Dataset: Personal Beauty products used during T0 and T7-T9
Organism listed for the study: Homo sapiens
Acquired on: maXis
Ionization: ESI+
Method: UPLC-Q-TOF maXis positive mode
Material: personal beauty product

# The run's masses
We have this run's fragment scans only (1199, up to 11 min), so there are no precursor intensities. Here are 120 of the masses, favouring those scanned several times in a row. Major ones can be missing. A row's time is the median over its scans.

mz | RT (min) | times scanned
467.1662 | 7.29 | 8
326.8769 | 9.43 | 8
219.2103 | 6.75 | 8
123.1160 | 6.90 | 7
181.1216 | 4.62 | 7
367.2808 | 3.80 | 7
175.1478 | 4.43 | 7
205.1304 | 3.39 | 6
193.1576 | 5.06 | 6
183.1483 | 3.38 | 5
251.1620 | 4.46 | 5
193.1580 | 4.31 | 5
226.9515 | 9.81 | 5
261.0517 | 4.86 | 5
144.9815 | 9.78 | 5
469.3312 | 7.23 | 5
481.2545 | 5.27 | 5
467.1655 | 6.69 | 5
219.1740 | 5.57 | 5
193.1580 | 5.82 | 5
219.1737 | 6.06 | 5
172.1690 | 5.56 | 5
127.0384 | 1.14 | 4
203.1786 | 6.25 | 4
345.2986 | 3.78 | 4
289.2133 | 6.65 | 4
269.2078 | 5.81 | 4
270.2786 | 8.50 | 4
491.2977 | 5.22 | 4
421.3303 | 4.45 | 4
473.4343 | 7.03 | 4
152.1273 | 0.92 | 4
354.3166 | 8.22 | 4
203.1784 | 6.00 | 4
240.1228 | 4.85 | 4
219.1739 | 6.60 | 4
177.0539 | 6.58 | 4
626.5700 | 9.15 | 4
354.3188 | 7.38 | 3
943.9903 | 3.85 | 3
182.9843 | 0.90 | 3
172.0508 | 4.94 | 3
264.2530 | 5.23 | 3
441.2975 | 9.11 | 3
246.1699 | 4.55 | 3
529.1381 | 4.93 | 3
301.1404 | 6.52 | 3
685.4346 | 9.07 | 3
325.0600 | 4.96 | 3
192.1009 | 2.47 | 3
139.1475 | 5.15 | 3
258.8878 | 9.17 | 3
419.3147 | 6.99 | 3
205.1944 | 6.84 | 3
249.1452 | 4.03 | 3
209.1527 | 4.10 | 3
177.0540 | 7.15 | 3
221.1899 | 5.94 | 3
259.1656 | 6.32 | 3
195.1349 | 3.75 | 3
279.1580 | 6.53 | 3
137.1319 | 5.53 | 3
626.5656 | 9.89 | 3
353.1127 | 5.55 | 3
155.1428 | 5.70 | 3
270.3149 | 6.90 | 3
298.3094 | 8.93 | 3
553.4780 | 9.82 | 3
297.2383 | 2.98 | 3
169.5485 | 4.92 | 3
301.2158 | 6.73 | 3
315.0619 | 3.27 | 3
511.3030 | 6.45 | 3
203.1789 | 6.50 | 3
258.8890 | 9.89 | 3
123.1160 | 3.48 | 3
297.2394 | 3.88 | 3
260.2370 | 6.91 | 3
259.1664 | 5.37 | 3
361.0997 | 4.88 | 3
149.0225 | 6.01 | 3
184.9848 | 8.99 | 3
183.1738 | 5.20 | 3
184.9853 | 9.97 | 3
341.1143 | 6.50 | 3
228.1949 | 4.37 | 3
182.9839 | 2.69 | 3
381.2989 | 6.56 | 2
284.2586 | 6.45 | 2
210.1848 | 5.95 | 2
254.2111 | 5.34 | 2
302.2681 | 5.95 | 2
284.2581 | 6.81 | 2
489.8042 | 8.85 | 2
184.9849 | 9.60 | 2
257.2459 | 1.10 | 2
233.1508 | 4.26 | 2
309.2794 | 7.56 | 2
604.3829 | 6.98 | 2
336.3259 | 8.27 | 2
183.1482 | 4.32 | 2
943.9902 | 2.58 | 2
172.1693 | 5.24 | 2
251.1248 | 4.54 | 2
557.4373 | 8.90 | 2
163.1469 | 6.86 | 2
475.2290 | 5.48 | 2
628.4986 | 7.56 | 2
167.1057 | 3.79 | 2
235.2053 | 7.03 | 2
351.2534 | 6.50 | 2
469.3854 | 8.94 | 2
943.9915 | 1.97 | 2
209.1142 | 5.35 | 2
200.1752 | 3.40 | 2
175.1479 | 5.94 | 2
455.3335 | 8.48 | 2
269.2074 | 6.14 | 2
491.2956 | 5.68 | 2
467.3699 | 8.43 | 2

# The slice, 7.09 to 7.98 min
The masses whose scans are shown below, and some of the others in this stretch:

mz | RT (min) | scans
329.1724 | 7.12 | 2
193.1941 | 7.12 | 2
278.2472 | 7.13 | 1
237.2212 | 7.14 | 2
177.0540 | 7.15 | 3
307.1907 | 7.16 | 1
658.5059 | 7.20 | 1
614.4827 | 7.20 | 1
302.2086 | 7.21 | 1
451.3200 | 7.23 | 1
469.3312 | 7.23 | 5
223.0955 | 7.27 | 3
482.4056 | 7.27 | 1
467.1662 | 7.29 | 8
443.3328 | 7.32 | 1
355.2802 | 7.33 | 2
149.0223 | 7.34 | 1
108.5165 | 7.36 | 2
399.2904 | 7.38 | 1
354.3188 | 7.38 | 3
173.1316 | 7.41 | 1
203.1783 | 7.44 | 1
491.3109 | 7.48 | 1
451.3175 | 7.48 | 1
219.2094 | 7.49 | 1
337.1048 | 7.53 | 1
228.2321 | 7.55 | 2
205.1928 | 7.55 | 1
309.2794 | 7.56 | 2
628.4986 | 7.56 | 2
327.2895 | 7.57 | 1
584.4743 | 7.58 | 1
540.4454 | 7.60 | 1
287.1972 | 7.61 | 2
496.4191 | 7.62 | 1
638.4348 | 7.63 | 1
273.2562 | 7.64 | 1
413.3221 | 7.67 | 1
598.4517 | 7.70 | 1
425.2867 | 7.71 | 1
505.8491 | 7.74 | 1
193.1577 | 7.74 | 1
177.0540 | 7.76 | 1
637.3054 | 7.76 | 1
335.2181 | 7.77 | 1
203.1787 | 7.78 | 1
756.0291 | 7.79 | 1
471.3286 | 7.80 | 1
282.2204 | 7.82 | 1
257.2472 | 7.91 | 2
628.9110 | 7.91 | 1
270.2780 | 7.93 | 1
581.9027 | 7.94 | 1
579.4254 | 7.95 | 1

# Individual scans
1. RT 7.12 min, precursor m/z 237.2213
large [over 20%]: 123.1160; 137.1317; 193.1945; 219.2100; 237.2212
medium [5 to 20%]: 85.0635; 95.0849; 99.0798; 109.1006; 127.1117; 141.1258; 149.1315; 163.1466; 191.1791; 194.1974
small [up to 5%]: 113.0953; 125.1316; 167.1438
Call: Composition C16H29O+; not identified further. Confidence 1.00.
Annotated peaks: m/z 85.0635 C5H9O+; m/z 95.0849 C7H11+; m/z 99.0798 C6H11O+; m/z 109.1006 C8H13+; m/z 113.0953 C7H13O+; m/z 123.1160 C9H15+; m/z 125.1316 C9H17+; m/z 127.1117 C8H15O+; m/z 137.1317 C10H17+; m/z 149.1315 C11H17+; m/z 163.1466 C12H19+; m/z 167.1438 C11H19O+; m/z 191.1791 C14H23+; m/z 193.1945 C14H25+; m/z 219.2100 C16H27+; m/z 237.2212 C16H29O+ (precursor)

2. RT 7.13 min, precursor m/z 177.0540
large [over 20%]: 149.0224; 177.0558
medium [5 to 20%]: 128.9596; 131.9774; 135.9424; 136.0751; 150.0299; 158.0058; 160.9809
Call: C10H9O3+; most likely C10H8O3 as [M+H]+. No structure assigned. A better scan would help confirm this. Confidence 0.89.
Annotated peaks: m/z 149.0224 C8H5O3+; m/z 177.0558 C10H9O3+ (precursor)
Candidates, with the chance of each: Dimethyl phthalate, COC(=O)c1ccccc1C(=O)OC as [M+H-H2O]+ (0.16); 2,3-dihydrofuro[2,3-g][1,4]benzodioxine, c1cc2cc3c(cc2o1)OCCO3 as [M+H]+ (0.03); other (0.81)

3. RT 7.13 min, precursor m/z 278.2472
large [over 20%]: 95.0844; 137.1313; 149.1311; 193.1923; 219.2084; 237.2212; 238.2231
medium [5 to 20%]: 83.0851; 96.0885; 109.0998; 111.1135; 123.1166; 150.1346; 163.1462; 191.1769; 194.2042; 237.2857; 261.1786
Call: Best ion formula, uncertain: C18H32NO+. Confidence 0.58.
Annotated peaks: m/z 83.0851 C6H11+; m/z 95.0844 C7H11+; m/z 109.0998 C8H13+; m/z 123.1166 C9H15+; m/z 137.1313 C10H17+; m/z 149.1311 C11H17+; m/z 237.2212 C16H29O+

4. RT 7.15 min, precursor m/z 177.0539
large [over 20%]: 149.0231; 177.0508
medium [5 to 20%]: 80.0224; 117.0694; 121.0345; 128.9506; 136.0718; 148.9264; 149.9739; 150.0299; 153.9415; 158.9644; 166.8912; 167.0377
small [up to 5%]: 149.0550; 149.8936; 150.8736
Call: Composition C10H9O3+; not identified further. A better scan would help confirm this.

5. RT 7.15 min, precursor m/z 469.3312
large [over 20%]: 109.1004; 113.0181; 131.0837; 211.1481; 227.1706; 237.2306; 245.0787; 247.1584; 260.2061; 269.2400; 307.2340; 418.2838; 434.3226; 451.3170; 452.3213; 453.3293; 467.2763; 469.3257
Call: Best ion formula, uncertain: C30H45O4+. Much of the strong signal is not assigned to this ion.

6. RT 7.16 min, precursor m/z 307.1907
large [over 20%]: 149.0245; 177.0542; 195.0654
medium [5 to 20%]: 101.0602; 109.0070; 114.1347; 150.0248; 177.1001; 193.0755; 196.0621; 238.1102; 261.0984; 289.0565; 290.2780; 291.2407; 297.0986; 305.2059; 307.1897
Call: C18H27O4+; most likely C18H26O4 as [M+H]+. No structure assigned. Confidence 0.72.
Annotated peaks: m/z 101.0602 C5H9O2+; m/z 149.0245 C8H5O3+; m/z 177.0542 C10H9O3+; m/z 195.0654 C10H11O4+; m/z 307.1897 C18H27O4+ (precursor)
Candidates for C18H26O4 [M+H]+, with the chance of each: Ethyl decyl phthalate, CCCCCCCCOC(=O)c1ccccc1C(=O)OCC (0.11); 1-O-ethyl 2-O-octan-3-yl benzene-1,2-dicarboxylate, CCCCCC(CC)OC(=O)c1ccccc1C(=O)OCC (0.03); other (0.86)

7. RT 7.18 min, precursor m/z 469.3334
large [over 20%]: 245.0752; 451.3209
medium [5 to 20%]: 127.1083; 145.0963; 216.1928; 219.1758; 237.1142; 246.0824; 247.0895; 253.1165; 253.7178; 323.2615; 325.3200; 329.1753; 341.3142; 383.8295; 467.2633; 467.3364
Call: Losses from the precursor: H2O to 451.3209. By mass alone: 145.0963 C6H13N2O2+. No formula scored well. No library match.

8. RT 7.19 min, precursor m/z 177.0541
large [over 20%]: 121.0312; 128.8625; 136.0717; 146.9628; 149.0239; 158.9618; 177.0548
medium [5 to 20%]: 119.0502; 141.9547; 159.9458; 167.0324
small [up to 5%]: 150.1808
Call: C10H9O3+; most likely C10H8O3 as [M+H]+. No structure assigned.

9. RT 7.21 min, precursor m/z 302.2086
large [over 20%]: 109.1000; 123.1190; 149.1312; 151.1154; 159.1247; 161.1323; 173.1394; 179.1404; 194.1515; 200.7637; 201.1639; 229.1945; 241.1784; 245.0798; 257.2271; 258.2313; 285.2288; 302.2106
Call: By mass alone: 161.1323 C12H17+. No formula scored well. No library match.

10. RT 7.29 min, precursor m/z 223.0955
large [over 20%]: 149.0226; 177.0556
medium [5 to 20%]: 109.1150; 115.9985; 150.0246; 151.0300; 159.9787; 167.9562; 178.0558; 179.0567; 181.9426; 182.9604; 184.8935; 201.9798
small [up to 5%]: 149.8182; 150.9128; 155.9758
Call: Putatively Diethyl phthalate (C12H14O4, [M+H]+): CCOC(=O)c1ccccc1C(=O)OCC.
Annotated peaks: m/z 149.0226 C8H5O3+; m/z 177.0556 C10H9O3+

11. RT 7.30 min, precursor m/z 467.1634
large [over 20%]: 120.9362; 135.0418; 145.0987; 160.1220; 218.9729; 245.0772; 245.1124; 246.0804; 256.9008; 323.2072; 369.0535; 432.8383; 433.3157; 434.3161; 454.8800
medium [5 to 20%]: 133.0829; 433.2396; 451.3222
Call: Best ion formula, uncertain: C24H28NaO8+. This ion alone may not settle the call. Much of the strong signal is not assigned to this ion.

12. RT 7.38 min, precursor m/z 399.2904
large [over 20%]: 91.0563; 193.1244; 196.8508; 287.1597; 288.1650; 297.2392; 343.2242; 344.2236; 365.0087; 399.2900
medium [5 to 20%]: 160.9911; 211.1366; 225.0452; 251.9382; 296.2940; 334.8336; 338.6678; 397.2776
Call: Best ion formula, uncertain: C26H39O3+. Much of the strong signal is not assigned to this ion.

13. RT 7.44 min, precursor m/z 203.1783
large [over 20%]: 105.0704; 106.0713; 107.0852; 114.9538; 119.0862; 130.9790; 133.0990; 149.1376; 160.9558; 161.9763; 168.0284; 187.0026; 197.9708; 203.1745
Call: By mass alone: 119.0862 C9H11+, 105.0704 C8H9+. No formula scored well. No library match.

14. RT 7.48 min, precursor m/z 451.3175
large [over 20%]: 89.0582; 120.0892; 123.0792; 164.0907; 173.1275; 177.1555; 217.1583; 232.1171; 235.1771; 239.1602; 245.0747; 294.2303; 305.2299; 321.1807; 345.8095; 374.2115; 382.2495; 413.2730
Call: By mass alone: 89.0582 C4H9O2+. Commonly read as 89.0582 (polyethylene glycol unit), though other structures fit. No formula scored well. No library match.

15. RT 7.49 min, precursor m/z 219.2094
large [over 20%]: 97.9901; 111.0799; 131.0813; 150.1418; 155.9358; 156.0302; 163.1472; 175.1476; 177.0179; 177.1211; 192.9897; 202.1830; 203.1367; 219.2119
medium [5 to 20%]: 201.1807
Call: Best ion formula, uncertain: C16H27+. A better scan would help confirm this. Much of the strong signal is not assigned to this ion.

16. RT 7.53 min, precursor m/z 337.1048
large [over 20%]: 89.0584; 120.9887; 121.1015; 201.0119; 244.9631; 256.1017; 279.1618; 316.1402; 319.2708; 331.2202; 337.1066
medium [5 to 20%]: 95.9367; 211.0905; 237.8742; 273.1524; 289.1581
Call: By mass alone: 121.1015 C9H13+, 89.0584 C4H9O2+. Commonly read as 89.0584 (polyethylene glycol unit), though other structures fit. No formula scored well. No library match.

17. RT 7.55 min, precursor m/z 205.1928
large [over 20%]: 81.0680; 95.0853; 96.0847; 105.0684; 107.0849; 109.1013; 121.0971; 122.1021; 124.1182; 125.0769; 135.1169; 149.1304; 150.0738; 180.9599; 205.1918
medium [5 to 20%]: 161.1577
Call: Losses from the precursor: C4H8 to 149.1304. No formula scored well. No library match.

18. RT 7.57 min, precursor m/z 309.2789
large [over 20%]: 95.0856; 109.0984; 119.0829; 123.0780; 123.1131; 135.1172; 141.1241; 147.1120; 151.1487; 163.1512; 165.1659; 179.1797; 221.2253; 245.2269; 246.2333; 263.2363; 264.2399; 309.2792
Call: Probably FA 18:2 ethyl ester, C20H36O2, as [M+H]+. Much of the strong signal is not assigned to this ion.

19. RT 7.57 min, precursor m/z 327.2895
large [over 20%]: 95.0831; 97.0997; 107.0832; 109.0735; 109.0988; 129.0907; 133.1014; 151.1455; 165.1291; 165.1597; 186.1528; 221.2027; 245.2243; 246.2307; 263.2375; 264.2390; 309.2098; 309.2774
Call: Best ion formula, uncertain: C20H39O3+. Much of the strong signal is not assigned to this ion.

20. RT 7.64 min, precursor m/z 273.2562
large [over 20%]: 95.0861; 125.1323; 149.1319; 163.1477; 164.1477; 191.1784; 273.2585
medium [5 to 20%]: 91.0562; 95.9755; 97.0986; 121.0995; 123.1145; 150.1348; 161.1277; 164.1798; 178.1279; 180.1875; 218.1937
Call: By mass alone: 125.1323 C9H17+, 95.0861 C7H11+. No formula scored well. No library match.

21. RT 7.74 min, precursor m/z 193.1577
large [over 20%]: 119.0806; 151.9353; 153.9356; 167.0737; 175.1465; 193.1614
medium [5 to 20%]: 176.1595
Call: Losses from the precursor: H2O to 175.1465. No formula scored well. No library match.

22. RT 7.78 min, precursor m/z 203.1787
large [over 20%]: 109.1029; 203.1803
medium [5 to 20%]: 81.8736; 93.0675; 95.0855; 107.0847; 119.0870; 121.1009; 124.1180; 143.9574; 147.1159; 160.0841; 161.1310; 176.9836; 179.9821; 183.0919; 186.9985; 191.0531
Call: Best ion formula, uncertain: C15H23+.

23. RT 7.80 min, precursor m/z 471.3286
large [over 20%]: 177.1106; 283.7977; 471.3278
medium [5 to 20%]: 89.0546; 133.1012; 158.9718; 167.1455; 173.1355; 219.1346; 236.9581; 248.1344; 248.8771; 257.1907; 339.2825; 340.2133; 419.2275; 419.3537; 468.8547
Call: By mass alone: 133.1012 C10H13+. No formula scored well. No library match.

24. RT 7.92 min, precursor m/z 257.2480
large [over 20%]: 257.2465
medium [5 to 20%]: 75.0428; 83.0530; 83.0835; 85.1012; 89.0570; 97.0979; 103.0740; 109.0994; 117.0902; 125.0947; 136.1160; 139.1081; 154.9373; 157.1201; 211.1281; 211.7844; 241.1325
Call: Composition C16H33O2+; not identified further.

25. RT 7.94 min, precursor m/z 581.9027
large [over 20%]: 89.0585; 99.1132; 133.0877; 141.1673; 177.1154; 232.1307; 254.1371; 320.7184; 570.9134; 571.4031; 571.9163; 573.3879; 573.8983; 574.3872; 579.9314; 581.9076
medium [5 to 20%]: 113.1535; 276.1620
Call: By mass alone: 89.0585 C4H9O2+. Commonly read as 89.0585 (polyethylene glycol unit), though other structures fit. No formula scored well. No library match.

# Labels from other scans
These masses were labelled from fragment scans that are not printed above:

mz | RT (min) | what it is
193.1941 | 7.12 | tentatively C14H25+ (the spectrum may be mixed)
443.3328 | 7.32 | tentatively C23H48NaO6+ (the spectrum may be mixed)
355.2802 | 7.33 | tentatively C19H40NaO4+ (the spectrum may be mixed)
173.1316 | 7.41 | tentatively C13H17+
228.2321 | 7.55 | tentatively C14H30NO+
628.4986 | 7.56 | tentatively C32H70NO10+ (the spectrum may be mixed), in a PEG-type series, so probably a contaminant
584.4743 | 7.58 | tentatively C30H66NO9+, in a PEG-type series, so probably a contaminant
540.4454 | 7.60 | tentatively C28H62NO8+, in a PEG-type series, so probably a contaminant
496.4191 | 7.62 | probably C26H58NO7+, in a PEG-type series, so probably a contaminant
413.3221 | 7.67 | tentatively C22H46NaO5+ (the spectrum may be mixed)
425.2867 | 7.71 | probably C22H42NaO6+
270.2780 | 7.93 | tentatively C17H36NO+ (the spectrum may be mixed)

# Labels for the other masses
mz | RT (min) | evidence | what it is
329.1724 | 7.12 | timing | probably [M+Na]+ of the molecule that gives 307.1907 (C18H26O4)
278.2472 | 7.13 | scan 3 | tentatively C18H32NO+
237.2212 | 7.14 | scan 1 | C16H29O+
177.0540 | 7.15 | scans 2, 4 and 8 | probably C10H8O3 [M+H]+
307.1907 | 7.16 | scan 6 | probably C18H26O4 [M+H]+
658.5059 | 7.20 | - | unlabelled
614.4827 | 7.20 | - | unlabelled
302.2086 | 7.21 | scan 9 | unlabelled
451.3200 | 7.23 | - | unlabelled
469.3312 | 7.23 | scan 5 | tentatively C30H45O4+ (the spectrum may be mixed)
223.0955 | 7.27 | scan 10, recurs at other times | putatively Diethyl phthalate, C12H14O4 [M+H]+, usually a lab contaminant (perhaps background, or a peak's tail)
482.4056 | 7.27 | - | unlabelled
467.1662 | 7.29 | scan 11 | tentatively C24H28NaO8+ (the spectrum may be mixed)
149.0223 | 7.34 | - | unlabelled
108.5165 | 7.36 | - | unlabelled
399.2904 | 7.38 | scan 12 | tentatively C26H39O3+ (the spectrum may be mixed)
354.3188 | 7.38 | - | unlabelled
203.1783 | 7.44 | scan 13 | unlabelled
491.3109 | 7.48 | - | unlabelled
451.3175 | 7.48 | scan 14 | unlabelled
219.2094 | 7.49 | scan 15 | tentatively C16H27+ (the spectrum may be mixed)
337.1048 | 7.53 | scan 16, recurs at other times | unlabelled (perhaps background, or a peak's tail)
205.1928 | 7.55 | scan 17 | unlabelled
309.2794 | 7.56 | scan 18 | likely FA 18:2 ethyl ester, C20H36O2 [M+H]+ (the spectrum may be mixed)
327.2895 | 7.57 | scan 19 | tentatively C20H39O3+ (the spectrum may be mixed)
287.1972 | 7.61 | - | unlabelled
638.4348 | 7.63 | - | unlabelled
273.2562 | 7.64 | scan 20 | unlabelled
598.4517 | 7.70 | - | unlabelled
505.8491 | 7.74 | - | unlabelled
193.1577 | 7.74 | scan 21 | unlabelled
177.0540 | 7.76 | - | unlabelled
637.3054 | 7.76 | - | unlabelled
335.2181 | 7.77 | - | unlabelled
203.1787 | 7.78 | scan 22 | tentatively C15H23+
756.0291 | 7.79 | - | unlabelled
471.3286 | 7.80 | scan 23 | unlabelled
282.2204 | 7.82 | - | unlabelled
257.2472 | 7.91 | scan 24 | probably C16H33O2+
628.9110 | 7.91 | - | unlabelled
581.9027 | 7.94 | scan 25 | unlabelled
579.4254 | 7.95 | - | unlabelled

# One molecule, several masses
- At 7.16 min, 2 masses probably come from one molecule, C18H26O4: 307.1907 [M+H]+ and 329.1724 [M+Na]+.